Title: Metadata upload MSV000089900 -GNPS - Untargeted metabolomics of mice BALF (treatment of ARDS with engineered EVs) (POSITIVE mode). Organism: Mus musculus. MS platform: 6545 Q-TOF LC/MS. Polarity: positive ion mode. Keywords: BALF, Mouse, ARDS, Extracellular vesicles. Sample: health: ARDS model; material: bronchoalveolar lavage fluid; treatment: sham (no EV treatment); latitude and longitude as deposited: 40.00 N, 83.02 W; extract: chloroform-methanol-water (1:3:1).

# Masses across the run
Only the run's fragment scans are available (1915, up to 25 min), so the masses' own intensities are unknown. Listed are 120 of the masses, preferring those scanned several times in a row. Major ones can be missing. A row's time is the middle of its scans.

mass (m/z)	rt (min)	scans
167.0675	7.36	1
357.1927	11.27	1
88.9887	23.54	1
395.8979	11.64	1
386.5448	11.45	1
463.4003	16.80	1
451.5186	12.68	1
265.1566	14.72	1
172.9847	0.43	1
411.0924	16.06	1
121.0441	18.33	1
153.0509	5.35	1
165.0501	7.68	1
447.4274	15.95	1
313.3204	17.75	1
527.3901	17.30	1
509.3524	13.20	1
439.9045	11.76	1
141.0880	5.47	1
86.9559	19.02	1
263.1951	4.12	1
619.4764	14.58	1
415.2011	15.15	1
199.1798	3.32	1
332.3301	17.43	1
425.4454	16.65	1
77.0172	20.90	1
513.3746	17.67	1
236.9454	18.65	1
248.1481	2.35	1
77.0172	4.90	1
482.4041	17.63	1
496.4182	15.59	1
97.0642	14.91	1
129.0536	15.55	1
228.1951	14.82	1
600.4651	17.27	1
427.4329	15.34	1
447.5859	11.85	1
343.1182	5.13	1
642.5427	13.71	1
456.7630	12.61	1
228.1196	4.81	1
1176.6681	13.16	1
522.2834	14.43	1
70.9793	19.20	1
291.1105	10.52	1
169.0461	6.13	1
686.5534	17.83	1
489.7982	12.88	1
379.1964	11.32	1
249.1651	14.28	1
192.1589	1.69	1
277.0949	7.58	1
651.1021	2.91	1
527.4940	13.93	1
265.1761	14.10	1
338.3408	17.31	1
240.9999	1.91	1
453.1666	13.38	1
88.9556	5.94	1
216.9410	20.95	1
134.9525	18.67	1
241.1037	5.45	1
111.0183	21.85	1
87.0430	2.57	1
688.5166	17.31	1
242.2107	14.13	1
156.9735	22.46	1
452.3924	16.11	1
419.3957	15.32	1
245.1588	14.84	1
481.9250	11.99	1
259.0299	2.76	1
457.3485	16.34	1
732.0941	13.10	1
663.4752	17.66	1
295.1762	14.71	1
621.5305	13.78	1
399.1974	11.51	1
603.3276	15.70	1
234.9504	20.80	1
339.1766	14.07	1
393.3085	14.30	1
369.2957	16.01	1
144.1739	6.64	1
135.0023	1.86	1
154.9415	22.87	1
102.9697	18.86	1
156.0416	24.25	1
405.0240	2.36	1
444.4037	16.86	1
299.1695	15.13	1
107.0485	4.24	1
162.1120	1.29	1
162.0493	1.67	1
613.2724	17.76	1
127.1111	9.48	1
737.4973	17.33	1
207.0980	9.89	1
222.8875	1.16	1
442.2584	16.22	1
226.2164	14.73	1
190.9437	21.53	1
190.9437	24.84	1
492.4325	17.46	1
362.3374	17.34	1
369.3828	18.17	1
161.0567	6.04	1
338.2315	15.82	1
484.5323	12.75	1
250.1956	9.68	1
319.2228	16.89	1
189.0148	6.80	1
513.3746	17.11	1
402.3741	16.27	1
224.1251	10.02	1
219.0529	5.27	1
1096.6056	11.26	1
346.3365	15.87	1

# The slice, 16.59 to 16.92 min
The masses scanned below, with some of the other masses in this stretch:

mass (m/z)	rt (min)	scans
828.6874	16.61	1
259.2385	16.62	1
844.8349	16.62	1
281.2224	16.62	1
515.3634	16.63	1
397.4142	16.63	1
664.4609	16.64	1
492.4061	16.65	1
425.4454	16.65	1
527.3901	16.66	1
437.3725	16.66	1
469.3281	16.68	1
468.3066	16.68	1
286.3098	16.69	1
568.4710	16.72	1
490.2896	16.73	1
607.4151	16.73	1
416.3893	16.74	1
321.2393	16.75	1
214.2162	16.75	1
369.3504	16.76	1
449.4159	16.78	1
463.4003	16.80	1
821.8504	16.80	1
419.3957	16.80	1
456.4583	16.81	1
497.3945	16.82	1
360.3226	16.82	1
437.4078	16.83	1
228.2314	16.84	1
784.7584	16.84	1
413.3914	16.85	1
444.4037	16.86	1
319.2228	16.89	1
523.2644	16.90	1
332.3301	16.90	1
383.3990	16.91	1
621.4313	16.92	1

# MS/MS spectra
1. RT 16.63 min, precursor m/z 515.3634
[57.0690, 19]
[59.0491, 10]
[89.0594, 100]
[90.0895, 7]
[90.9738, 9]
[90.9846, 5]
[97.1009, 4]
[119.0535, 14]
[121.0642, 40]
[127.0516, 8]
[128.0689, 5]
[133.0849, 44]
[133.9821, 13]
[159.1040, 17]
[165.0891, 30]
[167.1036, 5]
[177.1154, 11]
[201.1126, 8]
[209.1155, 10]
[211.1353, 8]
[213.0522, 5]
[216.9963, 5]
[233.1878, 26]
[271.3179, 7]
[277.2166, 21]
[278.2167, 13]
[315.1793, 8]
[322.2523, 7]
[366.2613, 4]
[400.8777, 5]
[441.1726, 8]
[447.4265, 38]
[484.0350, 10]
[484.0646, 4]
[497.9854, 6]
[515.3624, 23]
Best ion formula, uncertain: C32H52O3P+.

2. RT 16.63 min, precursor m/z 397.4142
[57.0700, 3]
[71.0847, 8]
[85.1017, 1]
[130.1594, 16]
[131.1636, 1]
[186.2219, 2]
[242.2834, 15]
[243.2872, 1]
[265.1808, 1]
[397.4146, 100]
C25H53N2O+; most likely C25H52N2O as [M+H]+. No structure assigned. Confidence 0.99. Likely class: Organic carbonic acids and derivatives.
Fragment ions: m/z 57.0700 C4H9+ | m/z 71.0847 C5H11+ | m/z 130.1594 C8H20N+ | m/z 186.2219 C12H28N+ | m/z 242.2834 C16H36N+ | m/z 397.4146 precursor
Ranked candidates for C25H52N2O [M+H]+: CCCCCCCCCCCCCCCCNC(=O)NCCCCCCCC (in silico) 0.21 | 1,1,3-tris(2-ethylhexyl)urea, CCCCC(CC)CNC(=O)N(CC(CC)CCCC)CC(CC)CCCC 0.04 | something else 0.75

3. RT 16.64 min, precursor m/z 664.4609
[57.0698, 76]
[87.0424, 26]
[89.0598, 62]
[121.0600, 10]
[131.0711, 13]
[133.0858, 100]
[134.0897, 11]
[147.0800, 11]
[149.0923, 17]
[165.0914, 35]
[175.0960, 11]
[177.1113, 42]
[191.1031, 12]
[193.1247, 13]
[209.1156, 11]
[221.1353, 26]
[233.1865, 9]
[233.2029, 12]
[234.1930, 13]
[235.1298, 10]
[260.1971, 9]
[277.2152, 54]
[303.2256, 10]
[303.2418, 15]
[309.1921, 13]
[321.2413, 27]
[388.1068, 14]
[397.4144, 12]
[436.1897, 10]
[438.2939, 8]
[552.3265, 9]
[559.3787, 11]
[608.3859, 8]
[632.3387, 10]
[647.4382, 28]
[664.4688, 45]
C34H66NO11+; most likely C34H62O11 as [M+NH4]+. No structure assigned. This scan alone may not settle the call. Confidence 0.78.
Fragment ions: m/z 57.0698 C4H9+ | m/z 89.0598 C4H9O2+ | m/z 133.0858 C6H13O3+ | m/z 147.0800 C10H11O+ | m/z 175.0960 C8H15O4+ | m/z 177.1113 C8H17O4+ | m/z 209.1156 C12H17O3+ | m/z 277.2152 C18H29O2+ | m/z 309.1921 C17H27NO4+• | m/z 321.2413 C20H33O3+ | m/z 436.1897 C19H32O11+• | m/z 559.3787 C30H55O9+
Ranked candidates for C34H62O11 [M+NH4]+: Oxtoxynol-10, CC(C)(C)CC(C)(C)c1ccc(OCCOCCOCCOCCOCCOCCOCCOCCOCCOCCO)cc1 0.33 | CCCCCC(C)(C)c1ccc(OCCOCCOCCOCCOCCOCCOCCOCCOCCOCCO)cc1 0.03 | something else 0.64

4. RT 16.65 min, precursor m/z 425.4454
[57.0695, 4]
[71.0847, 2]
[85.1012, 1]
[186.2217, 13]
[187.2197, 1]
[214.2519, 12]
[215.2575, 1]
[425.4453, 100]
Likely 1-dodecyl-3-tetradecylurea, CCCCCCCCCCCCCCNC(=O)NCCCCCCCCCCCC or a close isomer (C27H56N2O, [M+H]+). Confidence 0.74. Likely class: Organic carbonic acids and derivatives.
Fragment ions: m/z 57.0695 C4H9+ | m/z 71.0847 C5H11+ | m/z 85.1012 C6H13+ | m/z 186.2217 C12H28N+ | m/z 214.2519 C14H32N+ | m/z 425.4453 precursor

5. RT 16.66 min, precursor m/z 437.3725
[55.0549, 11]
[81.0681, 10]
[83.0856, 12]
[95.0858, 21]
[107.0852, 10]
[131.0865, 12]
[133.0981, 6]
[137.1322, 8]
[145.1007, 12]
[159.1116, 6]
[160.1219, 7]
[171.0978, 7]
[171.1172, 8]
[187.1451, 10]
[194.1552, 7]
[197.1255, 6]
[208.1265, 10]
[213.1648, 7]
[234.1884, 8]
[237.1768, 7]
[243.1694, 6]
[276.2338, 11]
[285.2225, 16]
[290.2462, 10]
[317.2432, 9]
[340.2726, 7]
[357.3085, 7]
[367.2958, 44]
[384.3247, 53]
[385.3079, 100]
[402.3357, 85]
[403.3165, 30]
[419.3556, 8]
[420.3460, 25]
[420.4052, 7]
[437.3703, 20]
Losses from the precursor: NH3 to 420.3460, H2O + NH3 to 402.3357. Formula candidates: C26H49N2O3+, score 0.91. If right, neutral C26H48N2O3, [M+H]+. Under C26H49N2O3+: fragments: 420.3460 C26H46NO3+, 402.3357 C26H44NO2+, 384.3247 C26H42NO+, 367.2958 C21H39N2O3+, 357.3085 C20H41N2O3+, 290.2462 C19H32NO+, 243.1694 C12H23N2O3+, 159.1116 C7H15N2O2+, 145.1007 C11H13+, 137.1322 C10H17+, 107.0852 C8H11+, 95.0858 C7H11+, 83.0856 C6H11+, 55.0549 C4H7+. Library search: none.

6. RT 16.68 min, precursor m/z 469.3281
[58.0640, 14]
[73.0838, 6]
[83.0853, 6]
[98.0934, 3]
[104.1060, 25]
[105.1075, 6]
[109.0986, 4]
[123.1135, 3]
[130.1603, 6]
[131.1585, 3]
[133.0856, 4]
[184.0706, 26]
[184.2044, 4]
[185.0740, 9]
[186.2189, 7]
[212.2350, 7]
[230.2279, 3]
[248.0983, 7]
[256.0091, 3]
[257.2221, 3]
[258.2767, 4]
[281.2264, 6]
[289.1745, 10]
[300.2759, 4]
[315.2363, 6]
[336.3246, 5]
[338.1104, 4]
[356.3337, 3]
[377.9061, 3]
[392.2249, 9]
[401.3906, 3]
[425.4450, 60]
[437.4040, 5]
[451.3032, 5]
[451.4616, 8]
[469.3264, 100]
No confident formula. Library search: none.

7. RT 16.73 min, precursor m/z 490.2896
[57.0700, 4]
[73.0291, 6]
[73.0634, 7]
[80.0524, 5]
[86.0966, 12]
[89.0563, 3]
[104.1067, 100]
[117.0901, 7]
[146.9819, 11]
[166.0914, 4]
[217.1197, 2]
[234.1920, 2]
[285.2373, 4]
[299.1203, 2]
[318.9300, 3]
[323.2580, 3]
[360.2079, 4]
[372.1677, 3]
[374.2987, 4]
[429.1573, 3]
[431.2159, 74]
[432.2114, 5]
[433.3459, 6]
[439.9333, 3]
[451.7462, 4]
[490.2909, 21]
Tentative: LPC 14:0 (C22H46NO7P, [M+Na]+). Class: lysophosphatidylcholine.
Fragment ions: m/z 86.0966 C5H12N+ | m/z 104.1067 C5H14NO+ | m/z 146.9819 C2H5NaO4P+ | m/z 431.2159 C19H37NaO7P+ | m/z 490.2909 precursor

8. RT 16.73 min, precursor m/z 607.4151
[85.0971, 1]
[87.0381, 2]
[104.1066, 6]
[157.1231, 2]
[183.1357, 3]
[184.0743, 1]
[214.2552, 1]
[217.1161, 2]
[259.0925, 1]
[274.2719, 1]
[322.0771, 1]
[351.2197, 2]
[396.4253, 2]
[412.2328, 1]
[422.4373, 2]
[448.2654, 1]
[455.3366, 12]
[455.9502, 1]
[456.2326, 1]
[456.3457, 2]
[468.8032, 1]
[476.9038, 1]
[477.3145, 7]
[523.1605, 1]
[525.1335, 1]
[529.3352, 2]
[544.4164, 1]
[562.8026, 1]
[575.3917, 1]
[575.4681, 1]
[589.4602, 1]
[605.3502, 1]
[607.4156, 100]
Best ion formula, uncertain: C33H60NaO8+.

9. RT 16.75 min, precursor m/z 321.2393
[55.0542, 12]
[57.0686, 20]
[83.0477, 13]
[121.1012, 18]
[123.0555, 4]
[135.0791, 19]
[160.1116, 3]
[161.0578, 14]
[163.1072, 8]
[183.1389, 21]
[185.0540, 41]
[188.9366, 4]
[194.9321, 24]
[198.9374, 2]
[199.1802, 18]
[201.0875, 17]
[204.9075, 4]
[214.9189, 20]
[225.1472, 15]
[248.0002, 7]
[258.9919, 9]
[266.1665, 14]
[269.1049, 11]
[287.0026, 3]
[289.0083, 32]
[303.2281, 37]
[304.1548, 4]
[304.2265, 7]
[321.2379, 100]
Best ion formula, uncertain: C18H34NaO3+. Another ion of the same compound would help confirm this.

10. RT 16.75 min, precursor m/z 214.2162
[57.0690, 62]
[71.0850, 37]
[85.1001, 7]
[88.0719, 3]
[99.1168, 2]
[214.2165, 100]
The ion is C13H28NO+. Confidence 1.00.
Fragment ions: m/z 57.0690 C4H9+ | m/z 71.0850 C5H11+ | m/z 85.1001 C6H13+ | m/z 214.2165 precursor

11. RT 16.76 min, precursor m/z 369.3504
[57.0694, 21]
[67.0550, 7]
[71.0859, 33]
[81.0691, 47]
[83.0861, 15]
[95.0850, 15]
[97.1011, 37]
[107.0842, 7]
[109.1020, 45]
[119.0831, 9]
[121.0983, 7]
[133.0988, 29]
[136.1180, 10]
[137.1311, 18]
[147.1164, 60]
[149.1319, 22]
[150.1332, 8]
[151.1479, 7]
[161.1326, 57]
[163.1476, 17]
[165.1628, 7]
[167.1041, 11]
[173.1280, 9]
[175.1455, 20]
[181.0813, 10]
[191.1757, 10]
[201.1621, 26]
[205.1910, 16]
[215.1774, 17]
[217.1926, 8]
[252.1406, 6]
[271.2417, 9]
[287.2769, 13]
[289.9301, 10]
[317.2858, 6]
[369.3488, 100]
The ion is C27H45+. Confidence 1.00. Likely class: Steroids and steroid derivatives.
Fragment ions: m/z 57.0694 C4H9+ | m/z 71.0859 C5H11+ | m/z 81.0691 C6H9+ | m/z 83.0861 C6H11+ | m/z 95.0850 C7H11+ | m/z 97.1011 C7H13+ | m/z 107.0842 C8H11+ | m/z 137.1311 C10H17+ | m/z 147.1164 C11H15+ | m/z 149.1319 C11H17+ | m/z 151.1479 C11H19+ | m/z 161.1326 C12H17+ | m/z 163.1476 C12H19+ | m/z 165.1628 C12H21+ | m/z 201.1621 C15H21+ | m/z 215.1774 C16H23+ | m/z 271.2417 C20H31+ | m/z 369.3488 precursor

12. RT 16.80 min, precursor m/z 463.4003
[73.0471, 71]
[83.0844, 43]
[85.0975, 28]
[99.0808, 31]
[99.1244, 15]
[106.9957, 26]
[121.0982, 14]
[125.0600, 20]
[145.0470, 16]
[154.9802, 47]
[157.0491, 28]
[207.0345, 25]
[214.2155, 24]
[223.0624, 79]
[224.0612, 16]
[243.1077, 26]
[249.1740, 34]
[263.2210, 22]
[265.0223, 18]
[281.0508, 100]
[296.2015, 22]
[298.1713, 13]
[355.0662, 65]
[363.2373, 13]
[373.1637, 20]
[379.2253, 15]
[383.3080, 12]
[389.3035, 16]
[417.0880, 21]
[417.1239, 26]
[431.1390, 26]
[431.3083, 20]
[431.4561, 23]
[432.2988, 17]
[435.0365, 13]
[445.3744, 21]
No confident formula. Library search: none.

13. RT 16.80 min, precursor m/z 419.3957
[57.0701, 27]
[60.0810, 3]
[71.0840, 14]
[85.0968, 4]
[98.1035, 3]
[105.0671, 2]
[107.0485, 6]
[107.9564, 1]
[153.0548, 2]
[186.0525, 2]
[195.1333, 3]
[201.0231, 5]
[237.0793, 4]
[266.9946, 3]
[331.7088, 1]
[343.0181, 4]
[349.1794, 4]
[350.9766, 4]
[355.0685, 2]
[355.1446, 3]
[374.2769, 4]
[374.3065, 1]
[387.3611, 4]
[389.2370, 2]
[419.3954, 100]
The ion is C25H52N2NaO+. Another ion of the same compound would help confirm this.

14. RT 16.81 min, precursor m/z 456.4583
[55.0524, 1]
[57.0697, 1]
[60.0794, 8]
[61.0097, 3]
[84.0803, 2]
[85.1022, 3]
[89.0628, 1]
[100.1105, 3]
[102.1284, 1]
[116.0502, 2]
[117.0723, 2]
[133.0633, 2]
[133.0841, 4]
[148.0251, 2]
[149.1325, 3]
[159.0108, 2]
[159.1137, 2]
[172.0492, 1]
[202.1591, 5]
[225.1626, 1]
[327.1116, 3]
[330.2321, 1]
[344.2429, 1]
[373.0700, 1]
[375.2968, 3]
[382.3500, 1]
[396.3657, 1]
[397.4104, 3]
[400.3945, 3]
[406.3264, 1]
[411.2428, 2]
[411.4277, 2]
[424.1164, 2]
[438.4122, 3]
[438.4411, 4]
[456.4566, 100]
Losses from the precursor: C4H8 to 400.3945. No confident formula. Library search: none.

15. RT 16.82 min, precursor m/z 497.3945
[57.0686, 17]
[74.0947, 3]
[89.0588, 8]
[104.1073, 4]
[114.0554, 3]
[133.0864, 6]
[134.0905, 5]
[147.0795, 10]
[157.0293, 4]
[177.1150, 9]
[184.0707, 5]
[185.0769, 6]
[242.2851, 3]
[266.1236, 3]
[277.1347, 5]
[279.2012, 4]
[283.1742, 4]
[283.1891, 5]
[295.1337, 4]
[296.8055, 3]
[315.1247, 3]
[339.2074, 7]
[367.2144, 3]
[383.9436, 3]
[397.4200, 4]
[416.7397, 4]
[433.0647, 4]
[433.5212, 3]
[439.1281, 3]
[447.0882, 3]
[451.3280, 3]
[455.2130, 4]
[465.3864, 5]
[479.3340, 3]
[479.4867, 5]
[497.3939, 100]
No confident formula. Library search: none.

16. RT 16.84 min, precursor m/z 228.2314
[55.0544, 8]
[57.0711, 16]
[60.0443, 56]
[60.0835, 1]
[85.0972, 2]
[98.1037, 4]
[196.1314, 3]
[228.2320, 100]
C14H30NO+; most likely C14H29NO as [M+H]+. No structure assigned. Confidence 0.89.
Fragment ions: m/z 55.0544 C4H7+ | m/z 60.0443 C2H6NO+ | m/z 228.2320 precursor
Ranked candidates for C14H29NO [M+H]+: N-dodecylacetamide, CCCCCCCCCCCCNC(C)=O 0.48 | something else 0.52

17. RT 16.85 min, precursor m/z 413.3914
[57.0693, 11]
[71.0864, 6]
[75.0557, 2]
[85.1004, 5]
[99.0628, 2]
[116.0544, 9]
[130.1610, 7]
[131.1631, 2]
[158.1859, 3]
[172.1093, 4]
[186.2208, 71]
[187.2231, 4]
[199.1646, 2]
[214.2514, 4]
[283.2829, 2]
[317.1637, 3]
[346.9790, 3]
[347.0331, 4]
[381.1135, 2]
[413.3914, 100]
No confident formula. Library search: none.

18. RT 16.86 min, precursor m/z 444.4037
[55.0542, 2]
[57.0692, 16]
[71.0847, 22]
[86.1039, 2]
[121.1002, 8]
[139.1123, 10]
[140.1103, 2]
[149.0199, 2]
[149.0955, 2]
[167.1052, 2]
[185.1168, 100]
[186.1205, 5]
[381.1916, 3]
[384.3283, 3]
C26H54NO4+; most likely C26H50O4 as [M+NH4]+. No structure assigned. Confidence 0.92. Likely class: Fatty Acyls.
Fragment ions: m/z 57.0692 C4H9+ | m/z 71.0847 C5H11+ | m/z 121.1002 C9H13+ | m/z 185.1168 C10H17O3+
Ranked candidates for C26H50O4 [M+NH4]+: bis (2ethylhexyl) sebacate, CCCCC(CC)COC(=O)CCCCCCCCC(=O)OCC(CC)CCCC 0.10 | bis(2,2,4-trimethylpentyl) decanedioate, CC(C)CC(C)(C)COC(=O)CCCCCCCCC(=O)OCC(C)(C)CC(C)C 0.03 | something else 0.87

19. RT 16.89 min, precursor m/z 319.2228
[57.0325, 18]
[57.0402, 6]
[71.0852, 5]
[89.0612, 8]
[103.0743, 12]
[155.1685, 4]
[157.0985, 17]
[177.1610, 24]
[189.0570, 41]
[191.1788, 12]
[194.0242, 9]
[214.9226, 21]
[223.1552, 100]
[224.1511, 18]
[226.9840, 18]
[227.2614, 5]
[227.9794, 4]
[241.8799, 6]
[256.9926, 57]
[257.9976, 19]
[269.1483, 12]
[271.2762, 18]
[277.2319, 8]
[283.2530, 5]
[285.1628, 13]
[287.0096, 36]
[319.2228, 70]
Best ion formula, uncertain: C18H32NaO3+. Another ion of the same compound would help confirm this. Some main peaks are unassigned, so the spectrum may be mixed.

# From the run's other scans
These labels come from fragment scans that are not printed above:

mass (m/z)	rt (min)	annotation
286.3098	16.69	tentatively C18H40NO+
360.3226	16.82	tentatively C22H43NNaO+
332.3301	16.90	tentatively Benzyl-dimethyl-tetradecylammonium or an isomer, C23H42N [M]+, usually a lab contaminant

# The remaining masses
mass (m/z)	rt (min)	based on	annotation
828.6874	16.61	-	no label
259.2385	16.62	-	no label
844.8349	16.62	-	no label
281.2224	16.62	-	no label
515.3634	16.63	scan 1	tentatively C32H52O3P+
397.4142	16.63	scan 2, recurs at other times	probably C25H52N2O [M+H]+ (perhaps background, or a peak's tail)
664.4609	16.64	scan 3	probably C34H62O11 [M+NH4]+
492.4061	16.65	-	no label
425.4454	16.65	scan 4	likely 1-dodecyl-3-tetradecylurea or an isomer, C27H56N2O [M+H]+, usually a lab contaminant
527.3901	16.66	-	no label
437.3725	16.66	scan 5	no label
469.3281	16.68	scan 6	no label
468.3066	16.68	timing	probably [M+H]+ of the molecule that gives 490.2896 (tentatively LPC 14:0 or an isomer)
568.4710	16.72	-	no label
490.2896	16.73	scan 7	tentatively LPC 14:0 or an isomer, C22H46NO7P [M+Na]+
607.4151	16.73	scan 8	tentatively C33H60NaO8+
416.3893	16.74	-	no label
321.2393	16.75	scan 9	tentatively C18H34NaO3+
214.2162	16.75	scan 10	C13H28NO+
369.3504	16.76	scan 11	C27H45+
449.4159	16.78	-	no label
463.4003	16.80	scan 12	no label
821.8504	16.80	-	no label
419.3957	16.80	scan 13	probably C25H52N2NaO+
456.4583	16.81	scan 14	no label
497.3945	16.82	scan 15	no label
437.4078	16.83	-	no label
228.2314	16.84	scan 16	probably C14H29NO [M+H]+
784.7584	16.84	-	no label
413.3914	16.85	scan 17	no label
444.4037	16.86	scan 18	probably C26H50O4 [M+NH4]+
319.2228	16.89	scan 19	tentatively C18H32NaO3+ (the spectrum may be mixed)
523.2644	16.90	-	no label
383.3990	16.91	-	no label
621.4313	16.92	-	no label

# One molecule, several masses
- At 16.73 min, 2 masses probably come from one molecule, tentatively LPC 14:0 or an isomer (C22H46NO7P): 490.2896 [M+Na]+ and 468.3066 [M+H]+.